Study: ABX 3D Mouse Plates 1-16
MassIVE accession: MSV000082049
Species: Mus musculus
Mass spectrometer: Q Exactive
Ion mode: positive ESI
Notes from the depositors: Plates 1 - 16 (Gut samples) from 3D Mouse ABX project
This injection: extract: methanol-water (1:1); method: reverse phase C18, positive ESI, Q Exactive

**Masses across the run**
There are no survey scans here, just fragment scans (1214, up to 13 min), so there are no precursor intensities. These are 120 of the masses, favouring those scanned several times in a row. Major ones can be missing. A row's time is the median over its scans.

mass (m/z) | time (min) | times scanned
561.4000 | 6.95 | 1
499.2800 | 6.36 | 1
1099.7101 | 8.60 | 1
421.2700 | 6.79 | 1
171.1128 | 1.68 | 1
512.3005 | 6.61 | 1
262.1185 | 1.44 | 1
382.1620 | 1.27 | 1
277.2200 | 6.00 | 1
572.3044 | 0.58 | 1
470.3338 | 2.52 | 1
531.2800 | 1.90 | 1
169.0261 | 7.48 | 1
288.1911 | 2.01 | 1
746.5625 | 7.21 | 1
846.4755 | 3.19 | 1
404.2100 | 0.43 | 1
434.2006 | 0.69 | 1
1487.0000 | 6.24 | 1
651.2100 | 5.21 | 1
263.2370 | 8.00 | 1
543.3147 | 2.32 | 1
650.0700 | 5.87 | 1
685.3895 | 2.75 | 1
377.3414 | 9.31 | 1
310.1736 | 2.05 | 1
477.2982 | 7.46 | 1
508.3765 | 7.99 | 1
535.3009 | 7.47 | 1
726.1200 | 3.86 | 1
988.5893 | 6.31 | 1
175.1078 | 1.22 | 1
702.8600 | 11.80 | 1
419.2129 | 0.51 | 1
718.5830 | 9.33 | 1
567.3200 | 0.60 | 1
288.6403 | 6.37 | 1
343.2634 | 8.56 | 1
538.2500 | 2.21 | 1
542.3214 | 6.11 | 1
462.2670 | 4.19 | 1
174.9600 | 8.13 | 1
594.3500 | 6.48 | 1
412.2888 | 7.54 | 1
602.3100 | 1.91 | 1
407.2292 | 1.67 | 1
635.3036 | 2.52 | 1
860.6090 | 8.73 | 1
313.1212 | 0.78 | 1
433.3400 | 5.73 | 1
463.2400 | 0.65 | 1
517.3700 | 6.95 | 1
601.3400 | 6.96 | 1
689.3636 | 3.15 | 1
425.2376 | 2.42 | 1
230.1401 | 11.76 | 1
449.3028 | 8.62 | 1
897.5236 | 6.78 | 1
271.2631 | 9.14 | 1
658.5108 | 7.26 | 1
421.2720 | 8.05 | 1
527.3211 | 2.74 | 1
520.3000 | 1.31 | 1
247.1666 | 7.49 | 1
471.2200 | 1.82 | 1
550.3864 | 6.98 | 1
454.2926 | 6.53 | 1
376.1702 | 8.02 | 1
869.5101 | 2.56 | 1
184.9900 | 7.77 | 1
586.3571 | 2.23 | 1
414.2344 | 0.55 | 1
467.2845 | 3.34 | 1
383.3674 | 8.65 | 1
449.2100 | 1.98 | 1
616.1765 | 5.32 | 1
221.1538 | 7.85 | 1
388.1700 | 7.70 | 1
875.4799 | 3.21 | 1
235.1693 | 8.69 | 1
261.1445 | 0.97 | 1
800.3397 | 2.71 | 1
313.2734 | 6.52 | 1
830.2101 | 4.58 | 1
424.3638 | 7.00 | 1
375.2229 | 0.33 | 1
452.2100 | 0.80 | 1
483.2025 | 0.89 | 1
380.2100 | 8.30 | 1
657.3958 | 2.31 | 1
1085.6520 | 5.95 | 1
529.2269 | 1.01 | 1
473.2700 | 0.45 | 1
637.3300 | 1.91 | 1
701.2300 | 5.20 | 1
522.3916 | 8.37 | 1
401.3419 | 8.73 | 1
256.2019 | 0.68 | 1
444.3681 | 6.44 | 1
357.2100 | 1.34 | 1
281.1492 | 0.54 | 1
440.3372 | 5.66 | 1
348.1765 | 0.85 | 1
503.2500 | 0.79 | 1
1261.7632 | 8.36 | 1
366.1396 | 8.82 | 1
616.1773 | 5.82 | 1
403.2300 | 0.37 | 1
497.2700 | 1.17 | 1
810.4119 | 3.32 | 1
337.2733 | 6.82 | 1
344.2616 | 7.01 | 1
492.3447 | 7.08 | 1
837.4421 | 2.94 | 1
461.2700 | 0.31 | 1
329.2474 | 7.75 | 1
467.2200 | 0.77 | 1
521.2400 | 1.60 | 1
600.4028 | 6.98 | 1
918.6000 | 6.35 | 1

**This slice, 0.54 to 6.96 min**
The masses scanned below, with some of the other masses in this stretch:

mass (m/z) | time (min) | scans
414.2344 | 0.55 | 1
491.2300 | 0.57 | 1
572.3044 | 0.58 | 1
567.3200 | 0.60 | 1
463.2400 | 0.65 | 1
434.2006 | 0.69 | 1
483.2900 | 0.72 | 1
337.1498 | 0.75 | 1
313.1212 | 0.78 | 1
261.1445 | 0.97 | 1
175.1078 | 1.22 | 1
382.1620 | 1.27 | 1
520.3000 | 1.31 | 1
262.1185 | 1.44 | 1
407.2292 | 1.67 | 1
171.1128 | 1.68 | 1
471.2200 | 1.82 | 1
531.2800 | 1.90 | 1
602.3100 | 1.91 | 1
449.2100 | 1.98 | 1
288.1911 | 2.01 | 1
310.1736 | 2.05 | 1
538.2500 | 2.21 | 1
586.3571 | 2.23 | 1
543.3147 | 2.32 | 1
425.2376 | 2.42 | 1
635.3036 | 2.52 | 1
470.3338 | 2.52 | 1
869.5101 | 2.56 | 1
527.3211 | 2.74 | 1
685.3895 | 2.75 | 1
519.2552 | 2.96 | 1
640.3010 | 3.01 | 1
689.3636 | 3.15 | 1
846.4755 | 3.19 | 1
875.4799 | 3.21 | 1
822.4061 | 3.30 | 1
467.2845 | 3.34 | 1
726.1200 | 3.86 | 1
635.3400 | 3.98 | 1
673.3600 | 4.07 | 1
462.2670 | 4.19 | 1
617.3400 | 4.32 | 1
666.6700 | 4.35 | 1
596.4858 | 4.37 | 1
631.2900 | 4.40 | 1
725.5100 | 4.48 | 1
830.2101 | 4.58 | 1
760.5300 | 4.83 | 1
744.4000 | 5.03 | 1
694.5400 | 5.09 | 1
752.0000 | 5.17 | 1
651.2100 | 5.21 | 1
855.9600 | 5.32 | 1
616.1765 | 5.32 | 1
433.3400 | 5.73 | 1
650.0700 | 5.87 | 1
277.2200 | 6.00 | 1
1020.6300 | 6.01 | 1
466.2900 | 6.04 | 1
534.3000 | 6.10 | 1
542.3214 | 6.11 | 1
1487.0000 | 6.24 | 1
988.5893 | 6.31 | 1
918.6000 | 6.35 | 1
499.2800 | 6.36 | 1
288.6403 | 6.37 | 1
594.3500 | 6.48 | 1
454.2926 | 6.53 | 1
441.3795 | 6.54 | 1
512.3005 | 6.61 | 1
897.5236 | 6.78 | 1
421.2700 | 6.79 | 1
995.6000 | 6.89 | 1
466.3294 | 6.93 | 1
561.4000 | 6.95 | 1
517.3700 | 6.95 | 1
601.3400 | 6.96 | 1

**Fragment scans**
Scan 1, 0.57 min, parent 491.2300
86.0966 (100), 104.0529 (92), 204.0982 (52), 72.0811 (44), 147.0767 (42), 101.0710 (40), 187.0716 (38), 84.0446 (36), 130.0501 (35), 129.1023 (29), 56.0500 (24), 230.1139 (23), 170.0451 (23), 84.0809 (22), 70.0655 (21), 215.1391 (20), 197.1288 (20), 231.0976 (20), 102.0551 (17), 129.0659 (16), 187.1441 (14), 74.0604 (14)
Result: Ion C19H35N6O7S+, likely [M+H]+ of C19H34N6O7S; structure open. Likely class: Polypeptides.
Possible structures for C19H34N6O7S [M+H]+ (probability): CSCCC(NC(=O)CNC(=O)C(N)C(C)C)C(=O)NCC(=O)NC(CCC(N)=O)C(=O)O 12% | CSCCC(NC(=O)C(NC(=O)CN)C(C)C)C(=O)NCC(=O)NC(CCC(N)=O)C(=O)O (in silico) 7% | none of these 81%
Peak assignments: 231.0976 C9H15N2O5+ | 230.1139 C9H16N3O4+ | 215.1391 C10H19N2O3+ | 204.0982 C7H14N3O4+ | 197.1288 C10H17N2O2+ | 187.1441 C9H19N2O2+ | 187.0716 C7H11N2O4+ | 170.0451 C7H8NO4+ | 147.0767 C5H11N2O3+ | 130.0501 C5H8NO3+ | 129.0659 C5H9N2O2+ | 104.0529 C4H10NS+ | 102.0551 C4H8NO2+ | 101.0710 C4H9N2O+ | 86.0966 C5H12N+ | 84.0809 C5H10N+ | 84.0446 C4H6NO+ | 74.0604 C3H8NO+ | 72.0811 C4H10N+ | 70.0655 C4H8N+ | 56.0500 C3H6N+

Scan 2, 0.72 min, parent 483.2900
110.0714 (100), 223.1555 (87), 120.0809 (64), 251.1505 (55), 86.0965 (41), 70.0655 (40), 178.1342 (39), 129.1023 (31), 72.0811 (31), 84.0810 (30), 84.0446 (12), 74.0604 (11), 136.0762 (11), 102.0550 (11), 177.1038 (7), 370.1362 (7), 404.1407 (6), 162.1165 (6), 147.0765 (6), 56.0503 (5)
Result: Ion C22H39N6O6+, likely [M+H]+ of C22H38N6O6; structure open.
Peak assignments: 251.1505 C12H19N4O2+ | 223.1555 C11H19N4O+ | 178.1342 C10H16N3+ | 147.0765 C5H11N2O3+ | 136.0762 C8H10NO+ | 120.0809 C8H10N+ | 110.0714 C5H8N3+ | 102.0550 C4H8NO2+ | 86.0965 C5H12N+ | 84.0810 C5H10N+ | 84.0446 C4H6NO+ | 74.0604 C3H8NO+ | 72.0811 C4H10N+ | 70.0655 C4H8N+ | 56.0503 C3H6N+

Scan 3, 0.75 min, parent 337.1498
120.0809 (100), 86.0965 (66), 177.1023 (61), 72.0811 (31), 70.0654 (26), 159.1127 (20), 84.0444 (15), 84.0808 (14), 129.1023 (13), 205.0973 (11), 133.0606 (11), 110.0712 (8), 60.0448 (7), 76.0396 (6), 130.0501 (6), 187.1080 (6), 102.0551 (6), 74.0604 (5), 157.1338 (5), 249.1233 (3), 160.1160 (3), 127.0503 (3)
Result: Ion C15H21N4O5+, likely [M+H]+ of C15H20N4O5; structure open.
Possible structures for C15H20N4O5 [M+H]+ (probability): NCC(=O)NC(Cc1ccccc1)C(=O)NCC(=O)NCC(=O)O 51% | none of these 49%
Peak assignments: 205.0973 C11H13N2O2+ | 187.1080 C8H15N2O3+ | 177.1023 C10H13N2O+ | 159.1127 C7H15N2O2+ | 157.1338 C8H17N2O+ | 133.0606 C4H9N2O3+ | 130.0501 C5H8NO3+ | 120.0809 C8H10N+ | 110.0712 C5H8N3+ | 102.0551 C4H8NO2+ | 86.0965 C5H12N+ | 84.0808 C5H10N+ | 84.0444 C4H6NO+ | 76.0396 C2H6NO2+ | 74.0604 C3H8NO+ | 72.0811 C4H10N+ | 70.0654 C4H8N+ | 60.0448 C2H6NO+

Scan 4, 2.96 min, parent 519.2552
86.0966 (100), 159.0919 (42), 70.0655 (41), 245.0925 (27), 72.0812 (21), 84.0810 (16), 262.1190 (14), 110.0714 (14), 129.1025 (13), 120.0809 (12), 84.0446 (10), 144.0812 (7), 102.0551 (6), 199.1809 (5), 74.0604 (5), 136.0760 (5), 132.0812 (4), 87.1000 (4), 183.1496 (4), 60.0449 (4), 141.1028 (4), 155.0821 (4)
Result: The ion is C24H35N6O7+.
Peak assignments: 262.1190 C13H16N3O3+ | 245.0925 C13H13N2O3+ | 199.1809 C11H23N2O+ | 159.0919 C10H11N2+ | 144.0812 C10H10N+ | 136.0760 C8H10NO+ | 132.0812 C9H10N+ | 120.0809 C8H10N+ | 110.0714 C5H8N3+ | 102.0551 C4H8NO2+ | 86.0966 C5H12N+ | 84.0810 C5H10N+ | 84.0446 C4H6NO+ | 74.0604 C3H8NO+ | 72.0812 C4H10N+ | 70.0655 C4H8N+

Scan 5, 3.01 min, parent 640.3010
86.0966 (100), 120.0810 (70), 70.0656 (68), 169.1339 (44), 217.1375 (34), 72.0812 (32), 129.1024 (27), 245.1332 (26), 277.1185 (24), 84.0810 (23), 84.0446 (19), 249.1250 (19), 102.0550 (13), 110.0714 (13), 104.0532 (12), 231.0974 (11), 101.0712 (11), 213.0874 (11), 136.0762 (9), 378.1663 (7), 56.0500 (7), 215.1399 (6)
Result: Ion C29H46N5O9S+, likely [M+H]+ of C29H45N5O9S; structure open.
Peak assignments: 277.1185 C14H17N2O4+ | 245.1332 C19H17+ | 231.0974 C9H15N2O5+ | 217.1375 C10H21N2OS+ | 215.1399 C10H19N2O3+ | 213.0874 C9H13N2O4+ | 169.1339 C9H17N2O+ | 136.0762 C8H10NO+ | 120.0810 C8H10N+ | 110.0714 C5H8N3+ | 104.0532 C4H10NS+ | 102.0550 C4H8NO2+ | 101.0712 C4H9N2O+ | 86.0966 C5H12N+ | 84.0810 C5H10N+ | 84.0446 C4H6NO+ | 72.0812 C4H10N+ | 70.0656 C4H8N+ | 56.0500 C3H6N+

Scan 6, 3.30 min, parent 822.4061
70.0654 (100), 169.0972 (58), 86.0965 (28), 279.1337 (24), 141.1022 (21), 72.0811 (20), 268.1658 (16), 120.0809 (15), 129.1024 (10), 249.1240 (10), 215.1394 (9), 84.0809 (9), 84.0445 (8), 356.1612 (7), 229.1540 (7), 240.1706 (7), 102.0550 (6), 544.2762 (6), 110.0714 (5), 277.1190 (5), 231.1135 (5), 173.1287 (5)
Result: Ion C41H56N7O11+, likely [M+H]+ of C41H55N7O11; structure open.
Peak assignments: 279.1337 C14H19N2O4+ | 268.1658 C13H22N3O3+ | 249.1240 C13H17N2O3+ | 240.1706 C12H22N3O2+ | 231.1135 C13H15N2O2+ | 229.1540 C11H21N2O3+ | 215.1394 C10H19N2O3+ | 173.1287 C8H17N2O2+ | 169.0972 C8H13N2O2+ | 141.1022 C7H13N2O+ | 120.0809 C8H10N+ | 110.0714 C5H8N3+ | 102.0550 C4H8NO2+ | 86.0965 C5H12N+ | 84.0809 C5H10N+ | 84.0445 C4H6NO+ | 72.0811 C4H10N+ | 70.0654 C4H8N+

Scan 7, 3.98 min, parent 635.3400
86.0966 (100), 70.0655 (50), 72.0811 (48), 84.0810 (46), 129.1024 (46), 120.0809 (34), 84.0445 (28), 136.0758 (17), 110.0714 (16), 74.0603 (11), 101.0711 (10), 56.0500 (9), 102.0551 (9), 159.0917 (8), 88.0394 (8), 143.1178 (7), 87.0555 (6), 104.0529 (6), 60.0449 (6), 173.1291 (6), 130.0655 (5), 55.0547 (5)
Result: Small ions: 173.1291 C8H17N2O2+, 159.0917 C10H11N2+, 143.1178 C7H15N2O+, 136.0758 C8H10NO+, 130.0655 C9H8N+, 120.0809 C8H10N+, 110.0714 C5H8N3+, 102.0551 C4H8NO2+, 101.0711 C4H9N2O+, 88.0394 C3H6NO2+, 87.0555 C3H7N2O+, 86.0966 C5H12N+, 84.0810 C5H10N+, 84.0445 C4H6NO+, 74.0603 C3H8NO+, 72.0811 C4H10N+, 70.0655 C4H8N+, 60.0449 C2H6NO+, 56.0500 C3H6N+. Tentative formulas, best first: C30H47N6O9+ 0.11.

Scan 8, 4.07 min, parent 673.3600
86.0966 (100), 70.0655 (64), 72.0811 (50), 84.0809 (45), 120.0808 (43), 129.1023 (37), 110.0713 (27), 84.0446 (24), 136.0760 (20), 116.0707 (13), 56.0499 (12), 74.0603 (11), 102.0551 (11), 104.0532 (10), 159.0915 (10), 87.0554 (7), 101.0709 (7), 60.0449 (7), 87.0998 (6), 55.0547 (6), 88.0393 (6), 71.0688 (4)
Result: Small ions: 159.0915 C10H11N2+, 136.0760 C8H10NO+, 120.0808 C8H10N+, 116.0707 C5H10NO2+, 110.0713 C5H8N3+, 102.0551 C4H8NO2+, 101.0709 C4H9N2O+, 88.0393 C3H6NO2+, 87.0554 C3H7N2O+, 86.0966 C5H12N+, 84.0809 C5H10N+, 84.0446 C4H6NO+, 74.0603 C3H8NO+, 72.0811 C4H10N+, 70.0655 C4H8N+, 60.0449 C2H6NO+, 56.0499 C3H6N+, 55.0547 C4H7+.

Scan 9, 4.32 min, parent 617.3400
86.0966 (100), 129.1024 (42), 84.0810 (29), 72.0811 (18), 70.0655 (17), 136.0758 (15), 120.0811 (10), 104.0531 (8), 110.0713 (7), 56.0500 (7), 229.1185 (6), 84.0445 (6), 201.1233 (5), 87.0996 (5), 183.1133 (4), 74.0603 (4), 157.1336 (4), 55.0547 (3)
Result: Small ions: 136.0758 C8H10NO+, 120.0811 C8H10N+, 110.0713 C5H8N3+, 86.0966 C5H12N+, 84.0810 C5H10N+, 84.0445 C4H6NO+, 72.0811 C4H10N+, 70.0655 C4H8N+, 56.0500 C3H6N+.

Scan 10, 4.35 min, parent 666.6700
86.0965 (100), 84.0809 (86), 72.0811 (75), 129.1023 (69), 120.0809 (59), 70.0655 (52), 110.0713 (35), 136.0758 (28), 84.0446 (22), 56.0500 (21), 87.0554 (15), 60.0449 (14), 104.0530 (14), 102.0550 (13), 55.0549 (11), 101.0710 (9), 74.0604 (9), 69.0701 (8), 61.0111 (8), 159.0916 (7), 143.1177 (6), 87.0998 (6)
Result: Small ions: 159.0916 C10H11N2+, 143.1177 C7H15N2O+, 136.0758 C8H10NO+, 120.0809 C8H10N+, 110.0713 C5H8N3+, 102.0550 C4H8NO2+, 101.0710 C4H9N2O+, 87.0554 C3H7N2O+, 86.0965 C5H12N+, 84.0809 C5H10N+, 84.0446 C4H6NO+, 74.0604 C3H8NO+, 72.0811 C4H10N+, 70.0655 C4H8N+, 69.0701 C5H9+, 60.0449 C2H6NO+, 56.0500 C3H6N+, 55.0549 C4H7+.

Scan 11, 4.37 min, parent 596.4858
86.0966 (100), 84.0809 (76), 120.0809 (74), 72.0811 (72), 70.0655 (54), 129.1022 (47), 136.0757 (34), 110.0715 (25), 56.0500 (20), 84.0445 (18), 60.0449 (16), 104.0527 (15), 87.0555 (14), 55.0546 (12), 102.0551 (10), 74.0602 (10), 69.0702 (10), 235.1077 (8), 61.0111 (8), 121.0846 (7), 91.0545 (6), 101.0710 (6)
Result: Small ions: 136.0757 C8H10NO+, 120.0809 C8H10N+, 110.0715 C5H8N3+, 102.0551 C4H8NO2+, 101.0710 C4H9N2O+, 91.0545 C7H7+, 87.0555 C3H7N2O+, 86.0966 C5H12N+, 84.0809 C5H10N+, 84.0445 C4H6NO+, 74.0602 C3H8NO+, 72.0811 C4H10N+, 70.0655 C4H8N+, 69.0702 C5H9+, 60.0449 C2H6NO+, 56.0500 C3H6N+, 55.0546 C4H7+.

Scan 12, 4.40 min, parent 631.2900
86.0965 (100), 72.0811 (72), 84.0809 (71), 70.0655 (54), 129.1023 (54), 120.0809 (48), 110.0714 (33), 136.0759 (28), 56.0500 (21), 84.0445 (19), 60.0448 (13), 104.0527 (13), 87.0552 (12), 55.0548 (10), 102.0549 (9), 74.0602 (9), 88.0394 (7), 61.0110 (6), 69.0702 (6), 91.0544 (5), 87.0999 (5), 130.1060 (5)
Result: Small ions: 136.0759 C8H10NO+, 120.0809 C8H10N+, 110.0714 C5H8N3+, 102.0549 C4H8NO2+, 91.0544 C7H7+, 88.0394 C3H6NO2+, 87.0552 C3H7N2O+, 86.0965 C5H12N+, 84.0809 C5H10N+, 84.0445 C4H6NO+, 74.0602 C3H8NO+, 72.0811 C4H10N+, 70.0655 C4H8N+, 69.0702 C5H9+, 60.0448 C2H6NO+, 56.0500 C3H6N+, 55.0548 C4H7+.

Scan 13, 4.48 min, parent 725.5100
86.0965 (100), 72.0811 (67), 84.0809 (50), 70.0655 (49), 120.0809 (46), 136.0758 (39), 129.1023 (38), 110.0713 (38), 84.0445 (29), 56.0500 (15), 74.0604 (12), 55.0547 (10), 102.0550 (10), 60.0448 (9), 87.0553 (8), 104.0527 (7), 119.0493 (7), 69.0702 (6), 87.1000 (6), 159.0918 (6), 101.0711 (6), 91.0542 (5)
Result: Small ions: 159.0918 C10H11N2+, 136.0758 C8H10NO+, 120.0809 C8H10N+, 110.0713 C5H8N3+, 102.0550 C4H8NO2+, 101.0711 C4H9N2O+, 91.0542 C7H7+, 87.0553 C3H7N2O+, 86.0965 C5H12N+, 84.0809 C5H10N+, 84.0445 C4H6NO+, 74.0604 C3H8NO+, 72.0811 C4H10N+, 70.0655 C4H8N+, 69.0702 C5H9+, 60.0448 C2H6NO+, 56.0500 C3H6N+, 55.0547 C4H7+. Tentative formulas, best first: C43H69N2O7+ 0.22.

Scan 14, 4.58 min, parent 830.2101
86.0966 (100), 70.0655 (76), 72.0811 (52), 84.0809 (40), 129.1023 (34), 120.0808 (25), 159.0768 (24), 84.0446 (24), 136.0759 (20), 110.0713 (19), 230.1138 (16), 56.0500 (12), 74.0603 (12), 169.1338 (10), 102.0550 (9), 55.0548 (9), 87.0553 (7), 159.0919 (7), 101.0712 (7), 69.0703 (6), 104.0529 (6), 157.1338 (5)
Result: Small ions: 169.1338 C9H17N2O+, 159.0919 C10H11N2+, 159.0768 C6H11N2O3+, 157.1338 C8H17N2O+, 136.0759 C8H10NO+, 120.0808 C8H10N+, 110.0713 C5H8N3+, 102.0550 C4H8NO2+, 101.0712 C4H9N2O+, 87.0553 C3H7N2O+, 86.0966 C5H12N+, 84.0809 C5H10N+, 84.0446 C4H6NO+, 74.0603 C3H8NO+, 72.0811 C4H10N+, 70.0655 C4H8N+, 69.0703 C5H9+, 56.0500 C3H6N+, 55.0548 C4H7+.

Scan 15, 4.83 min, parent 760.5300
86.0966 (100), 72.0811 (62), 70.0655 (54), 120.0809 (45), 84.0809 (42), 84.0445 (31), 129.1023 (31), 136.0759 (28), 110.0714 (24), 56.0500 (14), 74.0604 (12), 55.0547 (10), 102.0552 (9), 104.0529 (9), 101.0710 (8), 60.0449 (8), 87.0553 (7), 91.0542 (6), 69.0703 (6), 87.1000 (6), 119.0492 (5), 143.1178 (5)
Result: Small ions: 136.0759 C8H10NO+, 120.0809 C8H10N+, 110.0714 C5H8N3+, 102.0552 C4H8NO2+, 101.0710 C4H9N2O+, 91.0542 C7H7+, 87.0553 C3H7N2O+, 86.0966 C5H12N+, 84.0809 C5H10N+, 84.0445 C4H6NO+, 74.0604 C3H8NO+, 72.0811 C4H10N+, 70.0655 C4H8N+, 69.0703 C5H9+, 60.0449 C2H6NO+, 56.0500 C3H6N+, 55.0547 C4H7+.

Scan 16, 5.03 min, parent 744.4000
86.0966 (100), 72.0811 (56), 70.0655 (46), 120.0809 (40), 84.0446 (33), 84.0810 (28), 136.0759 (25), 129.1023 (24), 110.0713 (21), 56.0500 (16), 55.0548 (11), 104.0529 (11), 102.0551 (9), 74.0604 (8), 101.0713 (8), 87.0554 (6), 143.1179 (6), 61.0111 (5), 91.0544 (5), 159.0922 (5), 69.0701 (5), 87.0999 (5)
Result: Small ions: 159.0922 C10H11N2+, 143.1179 C7H15N2O+, 136.0759 C8H10NO+, 120.0809 C8H10N+, 110.0713 C5H8N3+, 102.0551 C4H8NO2+, 101.0713 C4H9N2O+, 91.0544 C7H7+, 87.0554 C3H7N2O+, 86.0966 C5H12N+, 84.0810 C5H10N+, 84.0446 C4H6NO+, 74.0604 C3H8NO+, 72.0811 C4H10N+, 70.0655 C4H8N+, 69.0701 C5H9+, 56.0500 C3H6N+, 55.0548 C4H7+.

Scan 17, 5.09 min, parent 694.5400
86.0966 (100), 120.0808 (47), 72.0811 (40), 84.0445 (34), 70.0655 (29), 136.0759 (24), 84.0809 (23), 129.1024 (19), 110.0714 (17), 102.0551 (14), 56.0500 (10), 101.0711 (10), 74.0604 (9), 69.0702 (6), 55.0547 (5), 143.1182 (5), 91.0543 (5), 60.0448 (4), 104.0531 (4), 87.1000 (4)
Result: Small ions: 136.0759 C8H10NO+, 120.0808 C8H10N+, 110.0714 C5H8N3+, 102.0551 C4H8NO2+, 101.0711 C4H9N2O+, 86.0966 C5H12N+, 84.0809 C5H10N+, 84.0445 C4H6NO+, 74.0604 C3H8NO+, 72.0811 C4H10N+, 70.0655 C4H8N+, 69.0702 C5H9+, 56.0500 C3H6N+.

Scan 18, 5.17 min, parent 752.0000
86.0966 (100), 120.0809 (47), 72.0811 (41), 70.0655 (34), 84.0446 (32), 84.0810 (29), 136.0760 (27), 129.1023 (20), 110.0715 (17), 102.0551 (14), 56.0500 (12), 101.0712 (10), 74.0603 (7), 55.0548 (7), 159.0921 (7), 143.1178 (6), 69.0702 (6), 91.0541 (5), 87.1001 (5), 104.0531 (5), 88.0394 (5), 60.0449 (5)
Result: Small ions: 159.0921 C10H11N2+, 143.1178 C7H15N2O+, 136.0760 C8H10NO+, 120.0809 C8H10N+, 110.0715 C5H8N3+, 102.0551 C4H8NO2+, 101.0712 C4H9N2O+, 91.0541 C7H7+, 86.0966 C5H12N+, 84.0810 C5H10N+, 84.0446 C4H6NO+, 74.0603 C3H8NO+, 72.0811 C4H10N+, 70.0655 C4H8N+, 69.0702 C5H9+, 56.0500 C3H6N+, 55.0548 C4H7+.

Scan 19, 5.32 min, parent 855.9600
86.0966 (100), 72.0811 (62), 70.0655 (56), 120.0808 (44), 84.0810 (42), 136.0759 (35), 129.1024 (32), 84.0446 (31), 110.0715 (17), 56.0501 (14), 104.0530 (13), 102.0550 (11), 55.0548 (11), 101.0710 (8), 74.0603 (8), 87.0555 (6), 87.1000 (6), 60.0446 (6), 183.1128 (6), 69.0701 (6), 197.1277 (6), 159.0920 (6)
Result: Small ions: 159.0920 C10H11N2+, 136.0759 C8H10NO+, 120.0808 C8H10N+, 110.0715 C5H8N3+, 102.0550 C4H8NO2+, 101.0710 C4H9N2O+, 87.0555 C3H7N2O+, 86.0966 C5H12N+, 84.0810 C5H10N+, 84.0446 C4H6NO+, 74.0603 C3H8NO+, 72.0811 C4H10N+, 70.0655 C4H8N+, 69.0701 C5H9+, 60.0446 C2H6NO+, 56.0501 C3H6N+, 55.0548 C4H7+.

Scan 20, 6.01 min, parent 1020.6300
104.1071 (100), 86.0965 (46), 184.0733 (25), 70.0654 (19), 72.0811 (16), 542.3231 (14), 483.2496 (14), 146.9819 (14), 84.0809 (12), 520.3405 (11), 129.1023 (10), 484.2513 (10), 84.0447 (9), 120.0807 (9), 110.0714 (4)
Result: Small ions: 120.0807 C8H10N+, 104.1071 C5H14NO+, 86.0965 C5H12N+, 84.0809 C5H10N+, 84.0447 C4H6NO+, 72.0811 C4H10N+, 70.0654 C4H8N+.

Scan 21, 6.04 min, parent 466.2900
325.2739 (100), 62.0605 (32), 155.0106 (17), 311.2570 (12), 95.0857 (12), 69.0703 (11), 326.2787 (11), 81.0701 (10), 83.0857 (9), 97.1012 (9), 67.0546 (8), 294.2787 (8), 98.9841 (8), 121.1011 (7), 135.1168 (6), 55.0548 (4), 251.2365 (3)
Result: Lipid LPE 17:1 (C22H44NO7P, [M+H]+); chains and positions are not fixed.
Peak assignments: 325.2739 C20H37O3+ | 294.2787 C19H36NO+ | 155.0106 C3H8O5P+ | 135.1168 C10H15+ | 121.1011 C9H13+ | 98.9841 H4O4P+ | 97.1012 C7H13+ | 95.0857 C7H11+ | 83.0857 C6H11+ | 81.0701 C6H9+ | 69.0703 C5H9+ | 67.0546 C5H7+ | 62.0605 C2H8NO+

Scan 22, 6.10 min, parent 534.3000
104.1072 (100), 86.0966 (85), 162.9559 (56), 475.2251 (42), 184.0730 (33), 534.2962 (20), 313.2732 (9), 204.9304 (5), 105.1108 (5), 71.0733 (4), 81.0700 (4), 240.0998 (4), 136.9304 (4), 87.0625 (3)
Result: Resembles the [M+Na]+ spectrum of LPC 16:0 (m/z 518.3217); the precursor differs by +S -O. So [M+Na]+ of C24H50NO6PS. The link is tentative.
Peak assignments: 534.2962 C24H50NNaO6PS+ precursor | 475.2251 C21H41NaO6PS+ (C3H9N lost) | 313.2732 C19H37O3+ | 104.1072 C5H14NO+ | 86.0966 C5H12N+ | 81.0700 C6H9+

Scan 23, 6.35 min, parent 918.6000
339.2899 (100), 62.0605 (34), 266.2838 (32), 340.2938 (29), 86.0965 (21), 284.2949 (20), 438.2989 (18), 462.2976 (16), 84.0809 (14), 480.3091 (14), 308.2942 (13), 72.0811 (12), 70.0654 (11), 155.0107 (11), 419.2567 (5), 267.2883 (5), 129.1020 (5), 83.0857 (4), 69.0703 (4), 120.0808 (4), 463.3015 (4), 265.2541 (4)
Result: Small ions: 86.0965 C5H12N+, 84.0809 C5H10N+, 72.0811 C4H10N+, 70.0654 C4H8N+, 62.0605 C2H8NO+.

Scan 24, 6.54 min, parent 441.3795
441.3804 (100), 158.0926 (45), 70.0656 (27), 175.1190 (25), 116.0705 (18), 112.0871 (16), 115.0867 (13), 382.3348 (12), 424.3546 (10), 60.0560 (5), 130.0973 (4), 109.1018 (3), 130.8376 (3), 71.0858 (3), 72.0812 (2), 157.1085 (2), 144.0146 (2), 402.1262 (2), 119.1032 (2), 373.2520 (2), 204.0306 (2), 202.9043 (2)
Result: Level 3: C24H48N4O3 | [M+H]+ | CCCCCCCCCCCCCCCCCC(=O)NC(CCCN=C(N)N)C(=O)O or isomer Chain isomers are possible.
Peak assignments: 441.3804 C24H49N4O3+ precursor | 424.3546 C24H46N3O3+ (NH3 lost) | 175.1190 C6H15N4O2+ | 158.0926 C6H12N3O2+ | 157.1085 C6H13N4O+ | 130.0973 C5H12N3O+ | 116.0705 C5H10NO2+ | 115.0867 C5H11N2O+ | 112.0871 C5H10N3+ | 109.1018 C8H13+ | 72.0812 C4H10N+ | 71.0858 C5H11+ | 70.0656 C4H8N+

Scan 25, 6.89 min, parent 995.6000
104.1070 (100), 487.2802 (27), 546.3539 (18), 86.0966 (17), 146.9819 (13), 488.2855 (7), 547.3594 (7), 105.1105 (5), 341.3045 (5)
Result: Small ions: 104.1070 C5H14NO+, 86.0966 C5H12N+.

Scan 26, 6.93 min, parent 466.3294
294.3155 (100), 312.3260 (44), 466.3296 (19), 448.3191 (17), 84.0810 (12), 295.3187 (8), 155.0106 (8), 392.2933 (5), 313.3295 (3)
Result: The ion is C23H49NO6P+.
Peak assignments: 466.3296 C23H49NO6P+ precursor | 448.3191 C23H47NO5P+ (H2O lost) | 392.2933 C20H43NO4P+ (C3H6O2 lost) | 312.3260 C20H42NO+ | 294.3155 C20H40N+ | 155.0106 C3H8O5P+ | 84.0810 C5H10N+

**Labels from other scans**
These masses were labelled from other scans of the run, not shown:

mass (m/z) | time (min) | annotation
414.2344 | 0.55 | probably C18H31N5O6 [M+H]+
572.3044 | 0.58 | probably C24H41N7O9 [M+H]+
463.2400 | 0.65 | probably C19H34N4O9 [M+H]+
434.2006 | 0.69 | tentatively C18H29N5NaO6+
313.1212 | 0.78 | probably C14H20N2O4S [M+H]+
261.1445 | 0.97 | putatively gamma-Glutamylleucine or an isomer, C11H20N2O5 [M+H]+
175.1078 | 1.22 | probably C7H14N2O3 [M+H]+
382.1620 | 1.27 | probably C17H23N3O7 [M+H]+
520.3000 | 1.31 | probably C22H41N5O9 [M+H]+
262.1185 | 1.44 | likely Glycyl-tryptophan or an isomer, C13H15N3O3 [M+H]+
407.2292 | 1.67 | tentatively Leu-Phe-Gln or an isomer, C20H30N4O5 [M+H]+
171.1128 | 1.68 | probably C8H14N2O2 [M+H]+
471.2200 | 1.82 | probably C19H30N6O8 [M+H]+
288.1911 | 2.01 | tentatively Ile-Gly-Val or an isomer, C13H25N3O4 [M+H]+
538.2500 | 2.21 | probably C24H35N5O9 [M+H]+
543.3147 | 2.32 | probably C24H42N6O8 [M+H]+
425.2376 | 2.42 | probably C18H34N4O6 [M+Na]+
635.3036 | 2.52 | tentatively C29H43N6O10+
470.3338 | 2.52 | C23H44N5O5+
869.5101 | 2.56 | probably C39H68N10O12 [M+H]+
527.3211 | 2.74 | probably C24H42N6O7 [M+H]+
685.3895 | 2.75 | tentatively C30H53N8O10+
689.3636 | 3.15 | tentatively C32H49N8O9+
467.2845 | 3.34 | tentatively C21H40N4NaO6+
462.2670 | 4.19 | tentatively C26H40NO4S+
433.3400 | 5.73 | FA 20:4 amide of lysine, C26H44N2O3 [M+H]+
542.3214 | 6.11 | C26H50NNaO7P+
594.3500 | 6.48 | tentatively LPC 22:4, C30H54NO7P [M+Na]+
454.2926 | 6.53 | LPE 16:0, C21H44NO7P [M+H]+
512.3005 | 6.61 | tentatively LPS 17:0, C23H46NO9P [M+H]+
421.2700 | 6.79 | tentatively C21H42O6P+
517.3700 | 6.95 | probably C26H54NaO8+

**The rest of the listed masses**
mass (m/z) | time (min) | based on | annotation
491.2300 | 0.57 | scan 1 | probably C19H34N6O7S [M+H]+
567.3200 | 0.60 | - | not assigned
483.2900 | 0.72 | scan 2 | probably C22H38N6O6 [M+H]+
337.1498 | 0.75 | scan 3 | probably C15H20N4O5 [M+H]+
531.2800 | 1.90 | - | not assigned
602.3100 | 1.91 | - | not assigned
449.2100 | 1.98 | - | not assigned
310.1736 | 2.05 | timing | probably [M+Na]+ of the molecule that gives 288.1911 (tentatively Ile-Gly-Val or an isomer)
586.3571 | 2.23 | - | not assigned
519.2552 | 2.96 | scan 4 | C24H35N6O7+
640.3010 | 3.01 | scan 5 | probably C29H45N5O9S [M+H]+
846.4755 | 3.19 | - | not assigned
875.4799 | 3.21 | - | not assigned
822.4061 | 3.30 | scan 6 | probably C41H55N7O11 [M+H]+
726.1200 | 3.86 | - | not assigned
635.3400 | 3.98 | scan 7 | not assigned
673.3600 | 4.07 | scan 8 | not assigned
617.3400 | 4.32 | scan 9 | not assigned
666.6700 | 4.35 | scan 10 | not assigned
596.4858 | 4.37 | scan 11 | not assigned
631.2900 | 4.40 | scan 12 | not assigned
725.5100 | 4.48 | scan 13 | not assigned
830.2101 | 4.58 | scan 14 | not assigned
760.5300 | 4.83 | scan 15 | not assigned
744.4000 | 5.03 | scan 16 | not assigned
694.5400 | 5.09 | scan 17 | not assigned
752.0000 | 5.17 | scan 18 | not assigned
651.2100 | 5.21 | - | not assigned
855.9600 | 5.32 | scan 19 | not assigned
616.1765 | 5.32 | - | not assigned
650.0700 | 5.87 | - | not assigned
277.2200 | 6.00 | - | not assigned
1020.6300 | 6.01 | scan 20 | not assigned
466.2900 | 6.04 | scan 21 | LPE 17:1, C22H44NO7P [M+H]+
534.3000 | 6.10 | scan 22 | probably C24H50NO6PS [M+Na]+
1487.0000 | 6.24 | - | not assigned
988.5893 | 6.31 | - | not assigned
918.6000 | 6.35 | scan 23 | not assigned
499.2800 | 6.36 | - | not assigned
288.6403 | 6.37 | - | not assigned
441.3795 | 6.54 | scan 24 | tentatively CCCCCCCCCCCCCCCCCC(=O)NC(CCCN=C(N)N)C(=O)O or an isomer, C24H48N4O3 [M+H]+
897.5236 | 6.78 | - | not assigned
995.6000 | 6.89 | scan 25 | not assigned
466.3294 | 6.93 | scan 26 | C23H49NO6P+
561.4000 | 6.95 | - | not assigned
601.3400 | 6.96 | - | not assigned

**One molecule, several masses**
- At 2.01 min, 2 masses probably come from one molecule, tentatively Ile-Gly-Val or an isomer (C13H25N3O4): 288.1911 [M+H]+ and 310.1736 [M+Na]+.